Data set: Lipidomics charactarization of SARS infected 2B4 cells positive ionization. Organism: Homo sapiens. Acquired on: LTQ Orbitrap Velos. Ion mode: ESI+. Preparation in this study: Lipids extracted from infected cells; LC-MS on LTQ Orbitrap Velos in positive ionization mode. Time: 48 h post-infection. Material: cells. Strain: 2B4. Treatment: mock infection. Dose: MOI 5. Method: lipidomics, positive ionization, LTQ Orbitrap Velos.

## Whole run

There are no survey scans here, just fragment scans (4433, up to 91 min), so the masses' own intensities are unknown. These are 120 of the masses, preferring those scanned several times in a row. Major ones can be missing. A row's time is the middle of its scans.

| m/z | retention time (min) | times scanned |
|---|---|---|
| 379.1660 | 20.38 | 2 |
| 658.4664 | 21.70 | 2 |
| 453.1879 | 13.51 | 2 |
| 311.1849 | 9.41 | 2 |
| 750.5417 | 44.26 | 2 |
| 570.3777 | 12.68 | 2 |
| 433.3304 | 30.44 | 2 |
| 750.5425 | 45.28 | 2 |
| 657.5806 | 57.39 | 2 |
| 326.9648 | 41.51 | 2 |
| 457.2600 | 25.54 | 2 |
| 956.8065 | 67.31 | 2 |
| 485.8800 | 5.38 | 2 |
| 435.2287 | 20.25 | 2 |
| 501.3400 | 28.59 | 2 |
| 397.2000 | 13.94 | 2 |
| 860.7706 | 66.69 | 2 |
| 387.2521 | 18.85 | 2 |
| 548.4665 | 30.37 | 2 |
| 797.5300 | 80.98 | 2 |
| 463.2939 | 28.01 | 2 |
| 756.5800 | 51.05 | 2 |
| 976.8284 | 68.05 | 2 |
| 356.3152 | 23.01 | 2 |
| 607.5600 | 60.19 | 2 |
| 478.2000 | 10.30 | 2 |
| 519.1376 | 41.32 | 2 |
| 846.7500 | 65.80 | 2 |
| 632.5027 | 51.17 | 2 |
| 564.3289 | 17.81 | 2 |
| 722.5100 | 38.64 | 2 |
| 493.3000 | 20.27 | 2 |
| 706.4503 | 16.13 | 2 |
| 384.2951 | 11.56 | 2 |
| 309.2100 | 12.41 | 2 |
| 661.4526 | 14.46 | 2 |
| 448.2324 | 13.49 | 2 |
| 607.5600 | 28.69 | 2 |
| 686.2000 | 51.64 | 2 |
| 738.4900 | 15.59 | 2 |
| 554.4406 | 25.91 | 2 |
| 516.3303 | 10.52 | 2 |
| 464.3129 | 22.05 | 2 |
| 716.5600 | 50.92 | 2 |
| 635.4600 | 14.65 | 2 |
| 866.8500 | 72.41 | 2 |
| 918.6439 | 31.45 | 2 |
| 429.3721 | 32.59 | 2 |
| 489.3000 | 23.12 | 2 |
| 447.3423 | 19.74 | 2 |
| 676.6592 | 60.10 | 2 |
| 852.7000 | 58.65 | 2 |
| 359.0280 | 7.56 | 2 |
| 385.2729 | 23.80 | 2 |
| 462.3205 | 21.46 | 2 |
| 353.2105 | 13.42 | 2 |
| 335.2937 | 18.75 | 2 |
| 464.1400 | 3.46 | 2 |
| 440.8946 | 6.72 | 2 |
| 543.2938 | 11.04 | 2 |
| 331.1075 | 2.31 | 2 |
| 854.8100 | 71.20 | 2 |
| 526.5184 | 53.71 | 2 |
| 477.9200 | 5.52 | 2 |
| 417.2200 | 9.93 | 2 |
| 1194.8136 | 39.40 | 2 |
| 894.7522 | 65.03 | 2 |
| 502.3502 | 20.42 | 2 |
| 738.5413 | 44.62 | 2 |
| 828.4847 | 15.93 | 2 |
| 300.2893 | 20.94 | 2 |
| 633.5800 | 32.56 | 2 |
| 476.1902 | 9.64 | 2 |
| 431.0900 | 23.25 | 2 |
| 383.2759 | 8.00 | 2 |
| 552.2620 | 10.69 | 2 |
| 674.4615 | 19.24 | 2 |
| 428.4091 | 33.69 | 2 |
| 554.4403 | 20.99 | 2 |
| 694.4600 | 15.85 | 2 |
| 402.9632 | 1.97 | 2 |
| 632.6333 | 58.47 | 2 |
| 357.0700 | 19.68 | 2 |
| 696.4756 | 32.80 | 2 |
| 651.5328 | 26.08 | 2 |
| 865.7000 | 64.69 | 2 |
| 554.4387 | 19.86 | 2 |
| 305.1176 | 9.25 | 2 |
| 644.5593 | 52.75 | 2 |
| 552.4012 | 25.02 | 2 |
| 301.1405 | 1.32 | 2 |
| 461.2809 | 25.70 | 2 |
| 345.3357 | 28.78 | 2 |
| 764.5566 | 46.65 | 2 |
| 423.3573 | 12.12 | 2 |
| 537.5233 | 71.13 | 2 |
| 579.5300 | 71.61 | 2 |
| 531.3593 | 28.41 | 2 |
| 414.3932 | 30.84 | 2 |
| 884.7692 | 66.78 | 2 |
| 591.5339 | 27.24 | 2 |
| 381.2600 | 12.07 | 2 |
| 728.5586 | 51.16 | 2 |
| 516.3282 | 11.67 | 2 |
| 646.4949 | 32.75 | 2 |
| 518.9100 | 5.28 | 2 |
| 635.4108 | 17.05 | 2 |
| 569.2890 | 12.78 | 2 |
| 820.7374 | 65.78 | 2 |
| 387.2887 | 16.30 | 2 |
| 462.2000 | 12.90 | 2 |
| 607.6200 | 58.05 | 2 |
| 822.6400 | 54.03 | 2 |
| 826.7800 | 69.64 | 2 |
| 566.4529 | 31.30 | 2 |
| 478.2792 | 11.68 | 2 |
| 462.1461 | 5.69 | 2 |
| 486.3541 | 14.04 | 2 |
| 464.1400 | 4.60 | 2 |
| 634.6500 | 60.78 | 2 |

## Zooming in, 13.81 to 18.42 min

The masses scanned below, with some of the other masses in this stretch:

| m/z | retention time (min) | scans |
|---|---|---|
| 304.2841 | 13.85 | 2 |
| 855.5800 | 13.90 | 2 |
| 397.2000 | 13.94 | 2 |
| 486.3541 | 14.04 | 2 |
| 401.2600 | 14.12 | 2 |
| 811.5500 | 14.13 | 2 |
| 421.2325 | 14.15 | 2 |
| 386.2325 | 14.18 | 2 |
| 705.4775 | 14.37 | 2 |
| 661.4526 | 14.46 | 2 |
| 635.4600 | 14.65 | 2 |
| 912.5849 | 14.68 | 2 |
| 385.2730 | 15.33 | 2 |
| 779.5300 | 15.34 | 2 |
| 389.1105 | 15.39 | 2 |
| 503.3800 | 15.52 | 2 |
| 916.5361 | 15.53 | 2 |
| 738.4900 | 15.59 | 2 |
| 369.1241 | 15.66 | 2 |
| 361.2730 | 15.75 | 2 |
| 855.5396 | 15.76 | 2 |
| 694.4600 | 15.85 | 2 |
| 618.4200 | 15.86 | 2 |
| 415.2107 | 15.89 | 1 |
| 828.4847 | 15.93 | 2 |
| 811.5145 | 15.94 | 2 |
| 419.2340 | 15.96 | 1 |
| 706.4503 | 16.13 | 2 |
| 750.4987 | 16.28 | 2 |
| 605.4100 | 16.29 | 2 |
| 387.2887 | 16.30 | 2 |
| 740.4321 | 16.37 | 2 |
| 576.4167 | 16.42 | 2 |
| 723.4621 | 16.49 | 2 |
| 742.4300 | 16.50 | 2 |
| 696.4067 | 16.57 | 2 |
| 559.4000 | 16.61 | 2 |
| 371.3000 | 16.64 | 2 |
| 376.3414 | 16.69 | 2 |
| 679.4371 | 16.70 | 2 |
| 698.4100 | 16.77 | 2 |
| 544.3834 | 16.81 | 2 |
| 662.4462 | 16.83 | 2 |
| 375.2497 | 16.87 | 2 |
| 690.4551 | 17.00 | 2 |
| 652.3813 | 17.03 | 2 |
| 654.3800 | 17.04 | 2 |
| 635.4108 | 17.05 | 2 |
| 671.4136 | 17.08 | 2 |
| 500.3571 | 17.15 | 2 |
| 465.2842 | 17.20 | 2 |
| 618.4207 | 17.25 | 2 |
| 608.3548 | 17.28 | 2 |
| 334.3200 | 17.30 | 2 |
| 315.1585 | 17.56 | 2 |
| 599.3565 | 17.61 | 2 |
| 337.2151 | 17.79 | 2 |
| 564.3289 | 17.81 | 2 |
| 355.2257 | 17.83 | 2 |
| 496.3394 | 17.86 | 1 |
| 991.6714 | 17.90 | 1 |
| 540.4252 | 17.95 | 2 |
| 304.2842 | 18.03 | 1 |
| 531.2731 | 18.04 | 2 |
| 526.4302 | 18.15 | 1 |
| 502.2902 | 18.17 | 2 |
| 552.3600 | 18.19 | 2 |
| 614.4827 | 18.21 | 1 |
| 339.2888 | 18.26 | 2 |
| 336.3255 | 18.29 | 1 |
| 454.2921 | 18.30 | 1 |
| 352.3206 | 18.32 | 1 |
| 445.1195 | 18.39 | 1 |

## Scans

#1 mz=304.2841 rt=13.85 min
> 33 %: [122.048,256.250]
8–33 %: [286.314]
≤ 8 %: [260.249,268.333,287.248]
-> Composition C17H38NO3+; not identified further. A better scan would help confirm this. Some main peaks are unassigned, so the spectrum may be mixed.

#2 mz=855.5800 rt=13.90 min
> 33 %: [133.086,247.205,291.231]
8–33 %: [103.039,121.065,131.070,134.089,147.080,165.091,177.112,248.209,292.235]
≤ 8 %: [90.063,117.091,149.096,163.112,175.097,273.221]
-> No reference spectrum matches. No formula scored well. Small ions: 165.091 C10H13O2+, 163.112 C11H15O+, 149.096 C10H13O+, 133.086 C6H13O3+, 131.070 C6H11O3+, 121.065 C8H9O+, 117.091 C6H13O2+, 103.039 C4H7O3+. Commonly read as 133.086 (polyethylene glycol unit), though other structures fit.

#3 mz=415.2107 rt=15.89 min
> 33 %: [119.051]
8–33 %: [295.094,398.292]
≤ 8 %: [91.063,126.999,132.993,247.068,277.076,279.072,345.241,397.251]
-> Ion formula probably C24H31O6+. Another ion of the same compound would help confirm this. Some main peaks are unassigned, so the spectrum may be mixed.

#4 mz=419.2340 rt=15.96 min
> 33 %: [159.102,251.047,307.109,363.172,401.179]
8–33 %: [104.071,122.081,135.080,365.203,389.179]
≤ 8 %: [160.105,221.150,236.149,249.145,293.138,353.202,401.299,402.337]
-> C24H36O4P+; most likely C24H35O4P as [M+H]+. No structure assigned. Likely class: Organic phosphoric acids and derivatives.
Structure candidates for C24H35O4P [M+H]+, most likely first:
- CC(C)(C)c1ccc(OP(=O)(O)Oc2ccccc2C(C)(C)C)c(C(C)(C)C)c1: 0.07
- CCCCOP(=O)(Oc1ccc(C(C)(C)C)cc1)Oc1ccc(C(C)(C)C)cc1 (in silico): 0.06
- other: 0.87
Peak formulas, by exact mass:
- 363.172 = C20H28O4P+ (C4H8 lost)
- 307.109 = C16H20O4P+
- 251.047 = C12H12O4P+
- 135.080 = C9H11O+

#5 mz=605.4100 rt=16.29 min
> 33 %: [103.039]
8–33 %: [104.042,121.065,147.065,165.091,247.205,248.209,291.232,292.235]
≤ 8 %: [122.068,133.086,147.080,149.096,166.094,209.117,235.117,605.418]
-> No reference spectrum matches. No formula scored well. Small ions: 147.065 C6H11O4+, 133.086 C6H13O3+, 121.065 C8H9O+, 103.039 C4H7O3+.

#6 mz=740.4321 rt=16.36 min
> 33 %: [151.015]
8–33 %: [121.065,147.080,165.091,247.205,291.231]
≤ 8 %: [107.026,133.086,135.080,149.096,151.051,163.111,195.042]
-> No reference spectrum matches. Ranked ion formulas (unconfirmed): C35H67NO13P+ 0.29; C40H63NNaO10+ 0.11. Small ions: 121.065 C8H9O+.

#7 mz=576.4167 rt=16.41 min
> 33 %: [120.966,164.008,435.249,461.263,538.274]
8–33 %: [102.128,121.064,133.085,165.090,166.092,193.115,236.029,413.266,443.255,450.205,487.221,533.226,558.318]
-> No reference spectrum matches. No formula scored well. Small ions: 133.085 C6H13O3+, 102.128 C6H16N+.

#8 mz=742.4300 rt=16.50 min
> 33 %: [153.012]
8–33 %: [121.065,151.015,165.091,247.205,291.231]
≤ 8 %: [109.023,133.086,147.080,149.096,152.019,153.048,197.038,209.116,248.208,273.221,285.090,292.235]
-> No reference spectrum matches. No formula scored well. Small ions: 133.086 C6H13O3+, 121.065 C8H9O+.

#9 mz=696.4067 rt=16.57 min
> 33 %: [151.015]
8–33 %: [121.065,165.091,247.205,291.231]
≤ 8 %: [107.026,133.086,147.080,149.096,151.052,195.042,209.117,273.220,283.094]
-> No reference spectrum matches. Ranked ion formulas (unconfirmed): C33H63NO12P+ 0.41. Small ions: 133.086 C6H13O3+, 121.065 C8H9O+.

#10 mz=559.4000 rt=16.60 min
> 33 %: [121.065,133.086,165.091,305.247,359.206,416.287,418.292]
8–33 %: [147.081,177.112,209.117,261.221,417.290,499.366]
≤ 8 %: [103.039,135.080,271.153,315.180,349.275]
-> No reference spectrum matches. No formula scored well. Small ions: 133.086 C6H13O3+, 121.065 C8H9O+, 103.039 C4H7O3+. Commonly read as 133.086 (polyethylene glycol unit), though other structures fit.

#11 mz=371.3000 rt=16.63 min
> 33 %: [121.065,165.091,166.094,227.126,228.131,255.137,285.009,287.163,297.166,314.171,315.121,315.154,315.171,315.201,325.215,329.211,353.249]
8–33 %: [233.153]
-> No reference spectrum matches. No formula scored well. Small ions: 121.065 C8H9O+.

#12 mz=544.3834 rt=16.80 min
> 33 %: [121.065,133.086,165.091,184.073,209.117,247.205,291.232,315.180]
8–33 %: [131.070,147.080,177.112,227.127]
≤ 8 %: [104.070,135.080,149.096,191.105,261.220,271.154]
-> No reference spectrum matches. Ranked ion formulas (unconfirmed): C29H54NO8+ 0.81. Assuming C29H54NO8+: fragments: 315.180 C16H27O6+, 291.232 C19H31O2+, 271.154 C14H23O5+, 261.220 C18H29O+, 247.205 C17H27O+, 227.127 C12H19O4+, 209.117 C12H17O3+, 165.091 C10H13O2+, 149.096 C10H13O+, 147.080 C10H11O+, 135.080 C9H11O+, 131.070 C6H11O3+, 121.065 C8H9O+.

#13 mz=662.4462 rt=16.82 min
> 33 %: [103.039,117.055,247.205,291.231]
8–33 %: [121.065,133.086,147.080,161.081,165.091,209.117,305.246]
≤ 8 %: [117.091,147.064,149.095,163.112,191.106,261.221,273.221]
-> Tentatively CCCCCCCCCc1ccc(OCCOCCOCCOCCOCCOCCOCCOCCOCC(=O)OC)cc1 or a related isomer (C34H60O11, [M+NH4]+). Likely class: Phenol ethers.
Structure candidates for C34H60O11 [M+NH4]+, most likely first:
- CCCCCCCCCc1ccc(OCCOCCOCCOCCOCCOCCOCCOCCOCC(=O)OC)cc1: 0.41
- CCCCCCCCCc1ccc(OCCOCCOCCOCCOCCOCCOCCOCCOCCC(=O)O)cc1: 0.17
- other: 0.42
Peak formulas, by exact mass:
- 305.246 = C20H33O2+
- 291.231 = C19H31O2+
- 273.221 = C19H29O+
- 261.221 = C18H29O+
- 247.205 = C17H27O+
- 209.117 = C12H17O3+
- 191.106 = C12H15O2+
- 165.091 = C10H13O2+
- 163.112 = C11H15O+
- 161.081 = C7H13O4+
- 149.095 = C10H13O+
- 147.080 = C10H11O+
- 133.086 = C6H13O3+
- 121.065 = C8H9O+
- 117.091 = C6H13O2+
- 117.055 = C5H9O3+
- 103.039 = C4H7O3+

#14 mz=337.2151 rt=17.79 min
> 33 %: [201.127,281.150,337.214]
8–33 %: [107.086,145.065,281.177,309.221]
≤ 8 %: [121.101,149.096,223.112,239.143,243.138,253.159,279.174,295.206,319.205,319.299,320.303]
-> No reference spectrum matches. No formula scored well. Neutral losses: CO to 309.221. Small ions: 149.096 C10H13O+, 121.101 C9H13+, 107.086 C8H11+.

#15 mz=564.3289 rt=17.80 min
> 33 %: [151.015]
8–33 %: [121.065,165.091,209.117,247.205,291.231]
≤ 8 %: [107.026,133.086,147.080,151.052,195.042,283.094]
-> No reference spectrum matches. Ranked ion formulas (unconfirmed): C27H51NO9P+ 0.79. If right, neutral C27H50NO9P, [M+H]+. Assuming C27H51NO9P+: fragment formulas: 291.231 C19H31O2+, 247.205 C17H27O+, 209.117 C12H17O3+, 195.042 C6H12O5P+, 165.091 C10H13O2+, 151.052 C5H12O3P+, 151.015 C4H8O4P+, 147.080 C10H11O+, 121.065 C8H9O+.

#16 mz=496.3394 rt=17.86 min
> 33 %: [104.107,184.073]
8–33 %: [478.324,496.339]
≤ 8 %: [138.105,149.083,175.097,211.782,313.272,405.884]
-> LPC 16:0, C24H50NO7P, [M+H]+; lysophosphatidylcholine by its class-specific fragments.
Peak formulas, by exact mass:
- 496.339 = C24H51NO7P+ (precursor)
- 184.073 = C5H15NO4P+
- 104.107 = C5H14NO+

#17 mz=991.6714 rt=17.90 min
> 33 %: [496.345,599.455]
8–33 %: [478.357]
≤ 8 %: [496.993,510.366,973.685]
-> Comes out with scan 16, and together they fit one molecule, C24H50NO7P, as [M+H]+ there and [2M+H]+ here. A weak lead: LPC 16:0, C24H50NO7P, [2M+H]+. Another ion of the same compound would help confirm this.
Peak formulas, by exact mass:
- 599.455 = C31H69O6P2+
- 478.357 = C25H54NO3P2+

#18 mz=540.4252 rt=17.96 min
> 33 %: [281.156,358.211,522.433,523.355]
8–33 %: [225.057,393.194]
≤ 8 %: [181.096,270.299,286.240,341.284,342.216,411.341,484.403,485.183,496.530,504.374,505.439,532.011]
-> Ion formula probably C31H58NO6+. Some main peaks are unassigned, so the spectrum may be mixed.

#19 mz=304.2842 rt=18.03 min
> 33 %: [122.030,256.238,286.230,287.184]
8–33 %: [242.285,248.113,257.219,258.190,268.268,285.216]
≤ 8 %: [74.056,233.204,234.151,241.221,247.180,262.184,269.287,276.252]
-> Ion formula probably C17H38NO3+. Some main peaks are unassigned, so the spectrum may be mixed.

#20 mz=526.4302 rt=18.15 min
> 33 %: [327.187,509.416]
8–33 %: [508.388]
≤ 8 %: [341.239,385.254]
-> Composition C27H60NO8+; not identified further. A better scan would help confirm this.

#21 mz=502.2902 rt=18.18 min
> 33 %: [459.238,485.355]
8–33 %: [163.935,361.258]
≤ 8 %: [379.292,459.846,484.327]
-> Ion formula probably C23H46NNaO7P+. A better scan would help confirm this.

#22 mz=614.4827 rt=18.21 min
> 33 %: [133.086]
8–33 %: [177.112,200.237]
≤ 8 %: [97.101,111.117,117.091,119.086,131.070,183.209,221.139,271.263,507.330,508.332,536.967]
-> C31H68NO10+; most likely C31H64O10 as [M+NH4]+. No structure assigned. Likely class: Organooxygen compounds.
Structure candidates for C31H64O10 [M+NH4]+, most likely first:
- CCCCCCCCCCCCCOCCOCCOCCOCCOCCOCCOCCOCCOCCO: 0.41
- CC(C)CCCCCCCCCCOCCOCCOCCOCCOCCOCCOCCOCCOCCO: 0.10
- CCCCCCCCCCC(C)COCCOCCOCCOCCOCCOCCOCCOCCOCCO: 0.04
- other: 0.45
Peak formulas, by exact mass:
- 200.237 = C13H30N+
- 177.112 = C8H17O4+
- 133.086 = C6H13O3+
- 119.086 = C9H11+
- 117.091 = C6H13O2+
- 97.101 = C7H13+

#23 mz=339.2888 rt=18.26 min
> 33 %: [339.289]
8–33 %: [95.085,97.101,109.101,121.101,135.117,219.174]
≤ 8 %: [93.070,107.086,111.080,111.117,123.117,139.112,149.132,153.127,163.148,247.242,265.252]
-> Composition C21H39O3+; not identified further.
Peak formulas, by exact mass:
- 339.289 = C21H39O3+ (precursor)
- 265.252 = C18H33O+ (C3H6O2 lost)
- 247.242 = C18H31+ (C3H8O3 lost)
- 163.148 = C12H19+
- 153.127 = C10H17O+
- 149.132 = C11H17+
- 139.112 = C9H15O+
- 135.117 = C10H15+
- 123.117 = C9H15+
- 121.101 = C9H13+
- 111.117 = C8H15+
- 111.080 = C7H11O+
- 109.101 = C8H13+
- 107.086 = C8H11+
- 97.101 = C7H13+
- 95.085 = C7H11+
- 93.070 = C7H9+

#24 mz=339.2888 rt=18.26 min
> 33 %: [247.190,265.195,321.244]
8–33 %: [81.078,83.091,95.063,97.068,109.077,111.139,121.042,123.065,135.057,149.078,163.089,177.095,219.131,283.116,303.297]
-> Composition C21H39O3+; not identified further. A better scan would help confirm this. Some main peaks are unassigned, so the spectrum may be mixed.

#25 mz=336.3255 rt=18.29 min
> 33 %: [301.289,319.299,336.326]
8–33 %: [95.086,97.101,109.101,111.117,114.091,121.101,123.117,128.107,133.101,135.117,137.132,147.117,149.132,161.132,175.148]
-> Composition C22H42NO+; not identified further.
Peak formulas, by exact mass:
- 336.326 = C22H42NO+ (precursor)
- 319.299 = C22H39O+ (NH3 lost)
- 301.289 = C22H37+ (H2O + NH3 lost)
- 175.148 = C13H19+
- 161.132 = C12H17+
- 149.132 = C11H17+
- 147.117 = C11H15+
- 137.132 = C10H17+
- 135.117 = C10H15+
- 133.101 = C10H13+
- 128.107 = C7H14NO+
- 123.117 = C9H15+
- 121.101 = C9H13+
- 114.091 = C6H12NO+
- 111.117 = C8H15+
- 109.101 = C8H13+
- 97.101 = C7H13+
- 95.086 = C7H11+

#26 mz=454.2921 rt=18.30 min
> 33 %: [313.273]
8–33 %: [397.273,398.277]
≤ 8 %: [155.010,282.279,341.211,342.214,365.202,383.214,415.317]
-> LPE 16:0, C21H44NO7P, [M+H]+; lysophosphatidylethanolamine by its class-specific fragments.
Peak formulas, by exact mass:
- 313.273 = C19H37O3+
- 282.279 = C18H36NO+
- 155.010 = C3H8O5P+

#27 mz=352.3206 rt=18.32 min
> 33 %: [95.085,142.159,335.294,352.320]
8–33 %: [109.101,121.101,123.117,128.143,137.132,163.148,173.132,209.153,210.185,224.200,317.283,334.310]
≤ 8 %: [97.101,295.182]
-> Composition C22H42NO2+; not identified further.
Peak formulas, by exact mass:
- 352.320 = C22H42NO2+ (precursor)
- 335.294 = C22H39O2+ (NH3 lost)
- 334.310 = C22H40NO+ (H2O lost)
- 317.283 = C22H37O+ (H2O + NH3 lost)
- 224.200 = C14H26NO+
- 210.185 = C13H24NO+
- 209.153 = C13H21O2+
- 173.132 = C13H17+
- 163.148 = C12H19+
- 142.159 = C9H20N+
- 137.132 = C10H17+
- 128.143 = C8H18N+
- 123.117 = C9H15+
- 121.101 = C9H13+
- 109.101 = C8H13+
- 97.101 = C7H13+
- 95.085 = C7H11+

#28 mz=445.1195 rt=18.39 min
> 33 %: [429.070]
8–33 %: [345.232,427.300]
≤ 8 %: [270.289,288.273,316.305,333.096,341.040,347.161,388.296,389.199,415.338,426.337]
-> Reads as siloxane background ion. A better scan would help confirm this.

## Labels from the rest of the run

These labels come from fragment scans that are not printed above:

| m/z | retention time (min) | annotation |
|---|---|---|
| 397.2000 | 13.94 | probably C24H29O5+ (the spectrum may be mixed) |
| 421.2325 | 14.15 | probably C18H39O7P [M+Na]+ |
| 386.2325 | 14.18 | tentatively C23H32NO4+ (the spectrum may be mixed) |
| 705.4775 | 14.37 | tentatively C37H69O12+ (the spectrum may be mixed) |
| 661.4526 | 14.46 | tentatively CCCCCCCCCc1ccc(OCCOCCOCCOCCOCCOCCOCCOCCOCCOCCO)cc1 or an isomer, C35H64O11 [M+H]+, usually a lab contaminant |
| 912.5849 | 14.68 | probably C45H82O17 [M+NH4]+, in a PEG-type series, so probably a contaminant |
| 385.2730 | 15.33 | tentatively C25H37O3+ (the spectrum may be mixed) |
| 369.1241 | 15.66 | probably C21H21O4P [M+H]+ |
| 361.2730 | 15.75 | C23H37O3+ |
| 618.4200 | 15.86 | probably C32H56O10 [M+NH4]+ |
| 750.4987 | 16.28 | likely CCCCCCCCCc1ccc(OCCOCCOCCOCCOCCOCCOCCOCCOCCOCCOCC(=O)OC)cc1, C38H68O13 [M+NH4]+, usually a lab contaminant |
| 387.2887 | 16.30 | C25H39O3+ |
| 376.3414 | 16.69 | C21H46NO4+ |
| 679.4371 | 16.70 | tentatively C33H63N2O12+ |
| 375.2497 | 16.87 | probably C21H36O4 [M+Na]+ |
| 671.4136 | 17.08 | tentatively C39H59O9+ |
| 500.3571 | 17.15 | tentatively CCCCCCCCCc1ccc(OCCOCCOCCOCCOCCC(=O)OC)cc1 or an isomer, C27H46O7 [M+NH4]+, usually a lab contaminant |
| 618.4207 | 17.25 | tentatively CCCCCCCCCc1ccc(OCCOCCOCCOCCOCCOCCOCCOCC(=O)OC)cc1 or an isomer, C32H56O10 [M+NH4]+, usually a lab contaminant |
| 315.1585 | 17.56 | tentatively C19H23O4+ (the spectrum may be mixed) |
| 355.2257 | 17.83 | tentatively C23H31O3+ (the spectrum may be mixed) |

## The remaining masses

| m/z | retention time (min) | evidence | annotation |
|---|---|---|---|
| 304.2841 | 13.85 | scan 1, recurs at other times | probably C17H38NO3+ (the spectrum may be mixed) (perhaps background, or a peak's tail) |
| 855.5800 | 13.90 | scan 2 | no label |
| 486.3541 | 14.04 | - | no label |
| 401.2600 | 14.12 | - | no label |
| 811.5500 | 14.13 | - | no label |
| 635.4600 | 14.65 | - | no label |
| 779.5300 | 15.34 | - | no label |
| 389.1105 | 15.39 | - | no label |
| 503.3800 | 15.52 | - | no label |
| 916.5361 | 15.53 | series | probably an ethoxylated polymer, one of a series with steps of C2H4O |
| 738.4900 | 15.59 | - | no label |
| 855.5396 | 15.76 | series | probably an ethoxylated polymer, one of a series with steps of C2H4O |
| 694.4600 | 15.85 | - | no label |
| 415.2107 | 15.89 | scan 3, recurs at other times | tentatively C24H31O6+ (the spectrum may be mixed) (perhaps background, or a peak's tail) |
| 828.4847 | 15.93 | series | probably an ethoxylated polymer, one of a series with steps of C2H4O |
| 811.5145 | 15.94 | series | probably an ethoxylated polymer, one of a series with steps of C2H4O |
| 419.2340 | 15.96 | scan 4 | probably C24H35O4P [M+H]+ |
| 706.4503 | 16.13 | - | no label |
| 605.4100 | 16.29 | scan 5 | no label |
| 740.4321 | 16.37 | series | probably an ethoxylated polymer, one of a series with steps of C2H4O |
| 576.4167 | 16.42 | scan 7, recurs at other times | no label (perhaps background, or a peak's tail) |
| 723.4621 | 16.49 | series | probably an ethoxylated polymer, one of a series with steps of C2H4O |
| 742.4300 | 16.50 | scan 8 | no label |
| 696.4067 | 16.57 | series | probably an ethoxylated polymer, one of a series with steps of C2H4O |
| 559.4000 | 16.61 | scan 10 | no label |
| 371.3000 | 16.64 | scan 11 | no label |
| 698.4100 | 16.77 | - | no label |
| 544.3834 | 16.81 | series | probably an ethoxylated polymer, one of a series with steps of C2H4O |
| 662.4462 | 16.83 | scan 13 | tentatively CCCCCCCCCc1ccc(OCCOCCOCCOCCOCCOCCOCCOCCOCC(=O)OC)cc1 or an isomer, C34H60O11 [M+NH4]+, usually a lab contaminant |
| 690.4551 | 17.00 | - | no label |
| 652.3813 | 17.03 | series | probably an ethoxylated polymer, one of a series with steps of C2H4O |
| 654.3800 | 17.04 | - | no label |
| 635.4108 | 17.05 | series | probably an ethoxylated polymer, one of a series with steps of C2H4O |
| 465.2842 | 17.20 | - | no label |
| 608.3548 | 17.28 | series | probably an ethoxylated polymer, one of a series with steps of C2H4O |
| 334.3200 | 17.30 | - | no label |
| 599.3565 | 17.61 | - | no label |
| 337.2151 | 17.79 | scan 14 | no label |
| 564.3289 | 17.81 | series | probably an ethoxylated polymer, one of a series with steps of C2H4O |
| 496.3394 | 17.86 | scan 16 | LPC 16:0, C24H50NO7P [M+H]+ |
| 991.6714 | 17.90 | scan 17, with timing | probably [2M+H]+ of the molecule that gives 496.3394 (LPC 16:0) |
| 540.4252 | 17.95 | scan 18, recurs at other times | tentatively C31H58NO6+ (the spectrum may be mixed) (perhaps background, or a peak's tail) |
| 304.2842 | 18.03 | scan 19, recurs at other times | tentatively C17H38NO3+ (the spectrum may be mixed) (perhaps background, or a peak's tail) |
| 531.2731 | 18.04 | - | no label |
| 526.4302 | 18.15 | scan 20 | probably C27H60NO8+ |
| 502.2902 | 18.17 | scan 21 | tentatively C23H46NNaO7P+ |
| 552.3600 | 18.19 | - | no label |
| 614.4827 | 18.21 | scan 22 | probably C31H64O10 [M+NH4]+ |
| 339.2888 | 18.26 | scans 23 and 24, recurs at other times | C21H39O3+ (perhaps background, or a peak's tail) |
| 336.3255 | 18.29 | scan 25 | C22H42NO+ |
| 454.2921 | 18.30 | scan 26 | LPE 16:0, C21H44NO7P [M+H]+ |
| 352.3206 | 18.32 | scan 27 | C22H42NO2+ |
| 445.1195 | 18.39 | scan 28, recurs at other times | probably a siloxane background ion (perhaps background, or a peak's tail) |

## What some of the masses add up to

- At 17.86 min, 2 masses probably come from one molecule, LPC 16:0 (C24H50NO7P): 496.3394 [M+H]+ and 991.6714 [2M+H]+.